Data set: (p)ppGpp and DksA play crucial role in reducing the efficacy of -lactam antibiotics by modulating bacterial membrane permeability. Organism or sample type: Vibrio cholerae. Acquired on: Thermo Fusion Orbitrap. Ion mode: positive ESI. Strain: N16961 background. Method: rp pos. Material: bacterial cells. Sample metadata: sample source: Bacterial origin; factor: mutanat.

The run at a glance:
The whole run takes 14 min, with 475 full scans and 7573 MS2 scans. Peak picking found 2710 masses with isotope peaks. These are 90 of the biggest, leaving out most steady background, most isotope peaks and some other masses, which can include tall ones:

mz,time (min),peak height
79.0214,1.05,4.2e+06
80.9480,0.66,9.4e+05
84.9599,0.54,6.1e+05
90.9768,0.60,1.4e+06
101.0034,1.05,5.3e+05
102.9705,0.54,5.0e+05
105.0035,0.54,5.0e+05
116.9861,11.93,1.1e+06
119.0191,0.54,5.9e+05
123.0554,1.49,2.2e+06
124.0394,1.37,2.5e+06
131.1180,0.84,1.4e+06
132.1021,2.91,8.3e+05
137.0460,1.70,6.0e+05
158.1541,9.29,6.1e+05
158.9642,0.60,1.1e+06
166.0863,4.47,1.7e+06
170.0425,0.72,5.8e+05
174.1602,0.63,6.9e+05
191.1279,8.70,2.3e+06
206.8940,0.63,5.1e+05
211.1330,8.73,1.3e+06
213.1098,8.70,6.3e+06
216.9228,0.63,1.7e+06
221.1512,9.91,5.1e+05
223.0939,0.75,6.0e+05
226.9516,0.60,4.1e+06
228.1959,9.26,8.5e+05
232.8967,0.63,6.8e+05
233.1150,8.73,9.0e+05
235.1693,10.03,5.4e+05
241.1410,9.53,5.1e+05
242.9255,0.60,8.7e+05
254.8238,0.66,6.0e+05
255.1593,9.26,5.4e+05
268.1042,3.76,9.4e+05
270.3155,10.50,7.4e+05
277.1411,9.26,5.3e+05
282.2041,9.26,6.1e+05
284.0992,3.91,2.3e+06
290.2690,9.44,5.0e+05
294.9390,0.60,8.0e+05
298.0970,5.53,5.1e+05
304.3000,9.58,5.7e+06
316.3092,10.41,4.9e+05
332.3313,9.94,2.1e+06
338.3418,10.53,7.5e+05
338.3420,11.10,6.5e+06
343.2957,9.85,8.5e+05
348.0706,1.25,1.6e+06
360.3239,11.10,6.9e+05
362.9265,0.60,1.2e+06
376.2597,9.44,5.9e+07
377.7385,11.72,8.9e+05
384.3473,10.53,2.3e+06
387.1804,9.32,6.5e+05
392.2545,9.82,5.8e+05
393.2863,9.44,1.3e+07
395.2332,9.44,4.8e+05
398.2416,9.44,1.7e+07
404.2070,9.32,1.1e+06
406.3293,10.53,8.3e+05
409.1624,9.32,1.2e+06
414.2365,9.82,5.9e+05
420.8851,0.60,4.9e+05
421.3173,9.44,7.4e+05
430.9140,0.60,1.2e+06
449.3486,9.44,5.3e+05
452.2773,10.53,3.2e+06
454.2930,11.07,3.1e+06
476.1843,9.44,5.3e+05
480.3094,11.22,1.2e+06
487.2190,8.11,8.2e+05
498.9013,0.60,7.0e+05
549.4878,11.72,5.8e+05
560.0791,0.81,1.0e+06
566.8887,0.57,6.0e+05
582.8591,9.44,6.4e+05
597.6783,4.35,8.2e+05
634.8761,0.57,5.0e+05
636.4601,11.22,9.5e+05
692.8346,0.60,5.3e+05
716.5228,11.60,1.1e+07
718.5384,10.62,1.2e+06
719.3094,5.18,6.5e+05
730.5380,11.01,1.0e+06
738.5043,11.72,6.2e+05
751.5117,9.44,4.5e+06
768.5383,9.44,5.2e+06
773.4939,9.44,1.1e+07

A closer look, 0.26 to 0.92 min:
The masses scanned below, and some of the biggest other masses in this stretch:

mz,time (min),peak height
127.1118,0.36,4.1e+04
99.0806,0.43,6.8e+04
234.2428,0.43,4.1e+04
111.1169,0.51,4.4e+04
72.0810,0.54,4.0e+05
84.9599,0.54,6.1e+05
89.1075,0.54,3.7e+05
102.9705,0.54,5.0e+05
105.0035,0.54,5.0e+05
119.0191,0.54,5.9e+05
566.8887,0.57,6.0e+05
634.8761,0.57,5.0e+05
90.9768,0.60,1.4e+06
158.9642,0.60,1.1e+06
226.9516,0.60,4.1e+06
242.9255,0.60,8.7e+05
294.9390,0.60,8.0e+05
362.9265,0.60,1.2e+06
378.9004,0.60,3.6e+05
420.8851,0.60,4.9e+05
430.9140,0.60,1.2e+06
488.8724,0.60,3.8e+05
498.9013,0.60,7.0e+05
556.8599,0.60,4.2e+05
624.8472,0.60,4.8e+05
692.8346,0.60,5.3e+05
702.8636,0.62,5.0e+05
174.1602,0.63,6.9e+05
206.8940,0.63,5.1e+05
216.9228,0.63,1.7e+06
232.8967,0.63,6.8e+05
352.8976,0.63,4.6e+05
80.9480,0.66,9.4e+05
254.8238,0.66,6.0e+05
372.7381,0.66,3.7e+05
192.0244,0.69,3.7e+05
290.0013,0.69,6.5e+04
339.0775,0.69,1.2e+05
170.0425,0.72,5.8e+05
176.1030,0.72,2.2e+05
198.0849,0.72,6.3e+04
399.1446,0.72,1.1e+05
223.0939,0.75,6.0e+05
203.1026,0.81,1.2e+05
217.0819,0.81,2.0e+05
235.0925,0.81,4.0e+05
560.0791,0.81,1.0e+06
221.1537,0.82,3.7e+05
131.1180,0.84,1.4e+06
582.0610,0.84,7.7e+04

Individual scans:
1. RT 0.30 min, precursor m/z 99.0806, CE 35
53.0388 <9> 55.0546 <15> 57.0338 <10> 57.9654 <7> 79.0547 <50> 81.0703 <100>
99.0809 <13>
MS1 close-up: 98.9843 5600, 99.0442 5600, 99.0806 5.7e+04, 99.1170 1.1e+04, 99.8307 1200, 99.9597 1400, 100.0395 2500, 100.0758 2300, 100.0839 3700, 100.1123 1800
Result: Ion C6H11O+, likely [M+H]+ of C6H10O; structure open. (p = 0.78).
Chance of each structure for C6H10O [M+H]+:
Cyclohexanone, O=C1CCCCC1: 0.21
3-methylcyclopentanone, CC1CCC(=O)C1: 0.08
4-hexen-3-one, CC=CC(=O)CC: 0.07
something else: 0.64

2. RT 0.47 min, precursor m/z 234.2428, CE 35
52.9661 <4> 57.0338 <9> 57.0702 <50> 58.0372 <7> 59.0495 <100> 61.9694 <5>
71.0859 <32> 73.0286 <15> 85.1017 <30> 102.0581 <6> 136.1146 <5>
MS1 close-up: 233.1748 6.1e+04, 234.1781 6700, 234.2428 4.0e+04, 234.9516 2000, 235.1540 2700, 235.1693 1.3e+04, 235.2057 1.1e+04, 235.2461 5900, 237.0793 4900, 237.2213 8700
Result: Ion C13H32NO2+, likely [M+NH4]+ of C13H28O2; structure open. (p = 0.92) Class: Organooxygen compounds.

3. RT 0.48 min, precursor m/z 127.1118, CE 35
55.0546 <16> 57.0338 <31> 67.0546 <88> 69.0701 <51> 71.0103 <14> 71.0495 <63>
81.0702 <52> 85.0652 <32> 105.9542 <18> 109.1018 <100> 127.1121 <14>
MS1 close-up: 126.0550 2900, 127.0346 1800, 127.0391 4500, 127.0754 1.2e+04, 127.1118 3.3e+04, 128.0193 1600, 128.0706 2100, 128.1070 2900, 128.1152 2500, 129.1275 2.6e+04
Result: Ion C8H15O+, likely [M+H]+ of C8H14O; structure open. (p = 0.92)

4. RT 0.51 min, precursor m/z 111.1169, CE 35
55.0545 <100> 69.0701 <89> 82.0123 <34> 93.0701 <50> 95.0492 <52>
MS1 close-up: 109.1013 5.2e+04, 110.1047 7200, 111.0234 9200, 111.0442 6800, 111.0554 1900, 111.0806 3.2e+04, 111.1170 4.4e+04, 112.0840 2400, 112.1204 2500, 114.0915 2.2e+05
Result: Composition C8H15+; not identified further. (p = 1.00)

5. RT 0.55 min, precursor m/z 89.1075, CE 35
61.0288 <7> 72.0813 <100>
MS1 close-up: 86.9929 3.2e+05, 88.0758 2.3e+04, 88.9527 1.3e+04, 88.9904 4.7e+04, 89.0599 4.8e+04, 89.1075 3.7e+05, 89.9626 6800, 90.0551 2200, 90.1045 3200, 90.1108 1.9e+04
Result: Best structure, with high confidence: Putrescine, NCCCCN (C4H12N2, [M+H]+). (p = 0.93). Class: Organonitrogen compounds.
Chance of each structure for C4H12N2 [M+H]+:
Putrescine, NCCCCN: 0.93
something else: 0.07

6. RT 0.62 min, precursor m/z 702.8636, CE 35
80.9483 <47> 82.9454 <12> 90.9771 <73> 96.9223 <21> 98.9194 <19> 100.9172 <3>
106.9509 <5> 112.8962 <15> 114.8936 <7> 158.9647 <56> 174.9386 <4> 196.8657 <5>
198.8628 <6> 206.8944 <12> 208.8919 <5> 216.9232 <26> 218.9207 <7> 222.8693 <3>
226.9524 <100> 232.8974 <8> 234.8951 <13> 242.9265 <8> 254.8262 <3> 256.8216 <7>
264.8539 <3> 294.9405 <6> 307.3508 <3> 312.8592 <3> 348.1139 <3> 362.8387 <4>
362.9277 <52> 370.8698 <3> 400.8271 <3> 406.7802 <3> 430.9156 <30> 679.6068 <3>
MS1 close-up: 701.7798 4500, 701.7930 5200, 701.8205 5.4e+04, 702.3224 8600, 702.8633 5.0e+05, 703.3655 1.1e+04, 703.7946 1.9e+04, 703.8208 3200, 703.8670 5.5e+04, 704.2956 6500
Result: Likely salt cluster ion. (p = 0.64)

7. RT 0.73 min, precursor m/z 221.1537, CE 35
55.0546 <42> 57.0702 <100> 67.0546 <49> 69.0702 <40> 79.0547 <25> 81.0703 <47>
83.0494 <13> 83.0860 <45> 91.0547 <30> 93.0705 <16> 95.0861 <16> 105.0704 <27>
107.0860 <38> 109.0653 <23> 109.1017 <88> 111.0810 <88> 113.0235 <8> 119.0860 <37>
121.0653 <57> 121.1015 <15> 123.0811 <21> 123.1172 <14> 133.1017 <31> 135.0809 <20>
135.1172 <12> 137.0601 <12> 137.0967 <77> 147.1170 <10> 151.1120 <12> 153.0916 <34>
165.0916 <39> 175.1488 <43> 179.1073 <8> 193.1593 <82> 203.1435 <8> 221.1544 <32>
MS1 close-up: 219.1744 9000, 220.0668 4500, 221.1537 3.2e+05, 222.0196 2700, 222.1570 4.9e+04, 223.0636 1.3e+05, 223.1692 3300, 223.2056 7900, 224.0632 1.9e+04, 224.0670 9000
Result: Composition C14H21O2+; not identified further. (p = 1.00)

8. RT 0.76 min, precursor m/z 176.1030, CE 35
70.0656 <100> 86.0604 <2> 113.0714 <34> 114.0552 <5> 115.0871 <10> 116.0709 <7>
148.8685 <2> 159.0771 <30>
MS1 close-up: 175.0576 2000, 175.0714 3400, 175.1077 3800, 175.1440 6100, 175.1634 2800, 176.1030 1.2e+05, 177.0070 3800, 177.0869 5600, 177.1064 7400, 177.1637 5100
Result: [M+H]+ of Citrulline (C6H13N3O3); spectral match. C(CCNC(N)=O)C(N)C(=O)O Stereochemistry is not determined. Belongs to Carboxylic acids and derivatives.

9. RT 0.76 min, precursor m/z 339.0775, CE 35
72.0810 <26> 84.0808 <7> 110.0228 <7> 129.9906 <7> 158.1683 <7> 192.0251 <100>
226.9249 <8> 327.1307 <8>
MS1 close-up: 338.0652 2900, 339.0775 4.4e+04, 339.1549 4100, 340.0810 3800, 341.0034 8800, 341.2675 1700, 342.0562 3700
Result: Small ions: 84.0808 C5H10N+, 72.0810 C4H10N+.

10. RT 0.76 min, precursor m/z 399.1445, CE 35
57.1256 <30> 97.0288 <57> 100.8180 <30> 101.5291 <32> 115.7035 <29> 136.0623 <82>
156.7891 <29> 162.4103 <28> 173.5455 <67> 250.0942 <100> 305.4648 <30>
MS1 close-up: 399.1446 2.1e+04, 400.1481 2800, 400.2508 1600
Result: Composition C15H23N6O5S+; not identified further. Much of the strong signal is not assigned to this ion.

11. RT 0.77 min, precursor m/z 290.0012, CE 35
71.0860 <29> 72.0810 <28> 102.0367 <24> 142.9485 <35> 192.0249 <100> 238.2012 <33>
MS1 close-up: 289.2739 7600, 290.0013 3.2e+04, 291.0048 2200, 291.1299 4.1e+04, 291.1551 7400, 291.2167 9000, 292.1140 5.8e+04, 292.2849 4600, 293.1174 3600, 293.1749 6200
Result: Neutral losses: H3PO4 to 192.0249. Small ions: 72.0810 C4H10N+, 71.0860 C5H11+.

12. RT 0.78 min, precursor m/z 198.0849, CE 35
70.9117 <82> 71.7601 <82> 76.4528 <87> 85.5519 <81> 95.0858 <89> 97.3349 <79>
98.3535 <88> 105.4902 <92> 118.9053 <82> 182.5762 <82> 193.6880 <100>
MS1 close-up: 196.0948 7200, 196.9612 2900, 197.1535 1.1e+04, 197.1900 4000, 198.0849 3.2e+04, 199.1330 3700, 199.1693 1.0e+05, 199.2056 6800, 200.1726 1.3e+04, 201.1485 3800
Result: Elutes with scan 8, and the two masses fit one molecule, C6H13N3O3, as [M+H]+ there and [M+Na]+ here. That would make the ion C6H13N3NaO3+.

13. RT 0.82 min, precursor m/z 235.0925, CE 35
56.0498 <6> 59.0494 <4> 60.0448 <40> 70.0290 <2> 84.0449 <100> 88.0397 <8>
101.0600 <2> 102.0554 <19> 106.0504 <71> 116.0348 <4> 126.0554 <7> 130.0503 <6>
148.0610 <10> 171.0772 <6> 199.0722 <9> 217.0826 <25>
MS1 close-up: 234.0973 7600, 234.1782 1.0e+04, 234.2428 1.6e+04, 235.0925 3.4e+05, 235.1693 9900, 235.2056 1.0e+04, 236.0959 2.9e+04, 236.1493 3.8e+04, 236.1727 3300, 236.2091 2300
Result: [M+H]+ of C8H14N2O6; a weak lead is H-glu-ser-oh, NC(CCC(=O)O)C(=O)NC(CO)C(=O)O or something close to it. (p = 0.70) Class: Carboxylic acids and derivatives.

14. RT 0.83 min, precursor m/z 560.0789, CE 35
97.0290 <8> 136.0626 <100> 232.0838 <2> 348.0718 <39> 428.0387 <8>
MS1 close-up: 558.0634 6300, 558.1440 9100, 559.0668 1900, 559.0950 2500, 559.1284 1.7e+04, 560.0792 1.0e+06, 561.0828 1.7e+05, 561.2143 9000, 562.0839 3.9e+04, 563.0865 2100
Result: Adenosine 5'-diphosphoribose, Nc1ncnc2c1ncn2C1OC(COP(=O)(O)OP(=O)(O)OCC(O)C(O)C(O)C=O)C(O)C1O or a close isomer (C15H23N5O14P2, [M+H]+). (p = 1.00). Class: Purine nucleotides.
Chance of each structure for C15H23N5O14P2 [M+H]+:
Adenosine 5'-diphosphoribose, Nc1ncnc2c1ncn2C1OC(COP(=O)(O)OP(=O)(O)OCC2OC(O)C(O)C2O)C(O)C1O: 0.13
something else: 0.87

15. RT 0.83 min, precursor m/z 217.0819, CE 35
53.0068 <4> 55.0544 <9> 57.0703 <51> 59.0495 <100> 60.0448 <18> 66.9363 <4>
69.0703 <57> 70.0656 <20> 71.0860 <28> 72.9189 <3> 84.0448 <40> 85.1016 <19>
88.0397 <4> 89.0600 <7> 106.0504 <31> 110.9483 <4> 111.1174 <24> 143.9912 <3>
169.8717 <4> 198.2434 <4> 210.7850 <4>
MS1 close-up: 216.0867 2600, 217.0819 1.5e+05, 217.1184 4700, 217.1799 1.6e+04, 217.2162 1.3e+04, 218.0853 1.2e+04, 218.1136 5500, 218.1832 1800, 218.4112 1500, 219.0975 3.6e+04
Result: Appears at about the same time as scan 13, and together they fit one molecule, C8H14N2O6, as [M+H]+ there and [M+H-H2O]+ here. So this ion is probably C8H13N2O5+.
Chance of each structure:
O=C1CCC(C(=O)NC(CO)C(=O)O)N1 as [M+H]+: 0.18
H-glu-ser-oh, NC(CCC(=O)O)C(=O)NC(CO)C(=O)O as [M+H-H2O]+: 0.03
something else: 0.79

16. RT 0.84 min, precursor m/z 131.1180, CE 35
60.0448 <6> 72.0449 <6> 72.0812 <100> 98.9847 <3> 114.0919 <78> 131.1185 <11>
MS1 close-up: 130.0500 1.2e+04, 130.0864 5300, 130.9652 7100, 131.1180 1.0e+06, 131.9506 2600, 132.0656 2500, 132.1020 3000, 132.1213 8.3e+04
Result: Best structure, with high confidence: N-acetylputrescine, CC(=O)NCCCCN (C6H14N2O, [M+H]+). (p = 1.00). Class: Carboximidic acids and derivatives.
Chance of each structure for C6H14N2O [M+H]+:
N-acetylputrescine, CC(=O)NCCCCN: 1.00
something else: 0.00

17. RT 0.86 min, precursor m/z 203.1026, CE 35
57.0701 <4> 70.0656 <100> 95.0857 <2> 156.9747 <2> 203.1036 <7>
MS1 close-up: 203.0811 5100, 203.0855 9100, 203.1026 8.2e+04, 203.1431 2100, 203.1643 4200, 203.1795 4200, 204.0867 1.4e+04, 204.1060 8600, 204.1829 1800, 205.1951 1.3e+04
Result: Composition C8H15N2O4+; not identified further. (p = 0.92) Class: Carboxylic acids and derivatives.

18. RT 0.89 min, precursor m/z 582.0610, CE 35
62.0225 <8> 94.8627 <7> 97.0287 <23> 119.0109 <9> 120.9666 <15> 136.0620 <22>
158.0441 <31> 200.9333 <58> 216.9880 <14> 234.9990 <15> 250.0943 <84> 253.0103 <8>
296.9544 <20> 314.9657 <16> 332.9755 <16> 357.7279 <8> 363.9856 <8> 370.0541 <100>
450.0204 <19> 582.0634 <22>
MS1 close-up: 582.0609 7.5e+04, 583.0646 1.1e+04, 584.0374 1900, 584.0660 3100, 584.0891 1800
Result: Comes out with scan 14, and together they fit one molecule, C15H23N5O14P2, as [M+H]+ there and [M+Na]+ here. Adenosine 5'-diphosphoribose, Nc1ncnc2c1ncn2C1OC(COP(=O)(O)OP(=O)(O)OCC2OC(O)C(O)C2O)C(O)C1O or a close isomer (C15H23N5O14P2, [M+Na]+). (p = 0.97). Class: Purine nucleotides.
Chance of each structure for C15H23N5O14P2 [M+Na]+:
Adenosine 5'-diphosphoribose, Nc1ncnc2c1ncn2C1OC(COP(=O)(O)OP(=O)(O)OCC2OC(O)C(O)C2O)C(O)C1O: 0.42
something else: 0.58

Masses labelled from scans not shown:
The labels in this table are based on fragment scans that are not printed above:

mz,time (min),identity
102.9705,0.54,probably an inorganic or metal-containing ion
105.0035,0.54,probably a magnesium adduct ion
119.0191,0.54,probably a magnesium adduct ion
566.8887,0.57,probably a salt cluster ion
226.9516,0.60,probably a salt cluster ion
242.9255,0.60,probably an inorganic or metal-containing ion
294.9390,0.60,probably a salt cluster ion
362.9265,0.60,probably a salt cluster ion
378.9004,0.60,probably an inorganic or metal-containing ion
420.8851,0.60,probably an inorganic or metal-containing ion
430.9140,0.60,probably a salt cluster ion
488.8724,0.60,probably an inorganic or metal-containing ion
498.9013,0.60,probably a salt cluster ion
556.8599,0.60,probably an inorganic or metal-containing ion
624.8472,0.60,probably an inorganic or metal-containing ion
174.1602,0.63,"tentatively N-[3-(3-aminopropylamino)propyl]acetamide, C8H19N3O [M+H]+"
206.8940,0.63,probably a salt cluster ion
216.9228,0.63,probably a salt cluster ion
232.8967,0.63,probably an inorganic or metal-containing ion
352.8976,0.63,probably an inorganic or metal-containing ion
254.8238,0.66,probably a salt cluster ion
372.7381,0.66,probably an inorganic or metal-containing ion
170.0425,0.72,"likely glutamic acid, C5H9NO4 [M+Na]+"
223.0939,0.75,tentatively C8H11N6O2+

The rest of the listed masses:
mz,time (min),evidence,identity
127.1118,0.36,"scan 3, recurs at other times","probably C8H14O [M+H]+ (perhaps background, or a peak's tail)"
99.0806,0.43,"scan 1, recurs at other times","probably C6H10O [M+H]+ (perhaps background, or a peak's tail)"
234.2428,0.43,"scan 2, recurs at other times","probably C13H28O2 [M+NH4]+ (perhaps background, or a peak's tail)"
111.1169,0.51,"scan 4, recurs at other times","C8H15+ (perhaps background, or a peak's tail)"
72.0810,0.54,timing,probably [M+H-NH3]+ of the molecule that gives 89.1075 (Putrescine)
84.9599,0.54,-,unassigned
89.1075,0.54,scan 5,"Putrescine, C4H12N2 [M+H]+"
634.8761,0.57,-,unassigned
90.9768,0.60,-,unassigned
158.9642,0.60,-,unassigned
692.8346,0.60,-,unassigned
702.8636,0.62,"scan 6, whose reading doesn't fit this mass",unassigned
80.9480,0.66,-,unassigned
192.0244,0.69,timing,probably [M+2Na-H]+ of the molecule that gives 170.0425 (likely glutamic acid)
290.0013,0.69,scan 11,unassigned
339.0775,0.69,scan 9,unassigned
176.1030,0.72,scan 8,"putatively Citrulline, C6H13N3O3 [M+H]+"
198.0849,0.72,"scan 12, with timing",probably [M+Na]+ of the molecule that gives 176.1030 (putatively Citrulline)
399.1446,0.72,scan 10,probably C15H23N6O5S+ (the spectrum may be mixed)
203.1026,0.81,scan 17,C8H15N2O4+
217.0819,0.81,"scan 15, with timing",probably [M+H-H2O]+ of the molecule that gives 235.0925 (tentatively H-glu-ser-oh or an isomer)
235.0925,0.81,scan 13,"tentatively H-glu-ser-oh or an isomer, C8H14N2O6 [M+H]+"
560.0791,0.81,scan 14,"Adenosine 5'-diphosphoribose or an isomer, C15H23N5O14P2 [M+H]+"
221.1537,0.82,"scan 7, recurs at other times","C14H21O2+ (perhaps background, or a peak's tail)"
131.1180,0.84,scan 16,"N-acetylputrescine, C6H14N2O [M+H]+"
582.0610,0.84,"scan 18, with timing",probably [M+Na]+ of the molecule that gives 560.0791 (Adenosine 5'-diphosphoribose or an isomer)

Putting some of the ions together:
- At 0.54 min, 2 masses probably come from one molecule, Putrescine (C4H12N2): 89.1075 [M+H]+ and 72.0810 [M+H-NH3]+.
- At 0.72 min, 2 masses probably come from one molecule, putatively Citrulline (C6H13N3O3): 176.1030 [M+H]+ and 198.0849 [M+Na]+.
- At 0.72 min, 2 masses probably come from one molecule, likely glutamic acid (C5H9NO4): 170.0425 [M+Na]+ and 192.0244 [M+2Na-H]+.
- At 0.81 min, 2 masses probably come from one molecule, Adenosine 5'-diphosphoribose or an isomer (C15H23N5O14P2): 560.0791 [M+H]+ and 582.0610 [M+Na]+.
- At 0.81 min, 2 masses probably come from one molecule, tentatively H-glu-ser-oh or an isomer (C8H14N2O6): 235.0925 [M+H]+ and 217.0819 [M+H-H2O]+.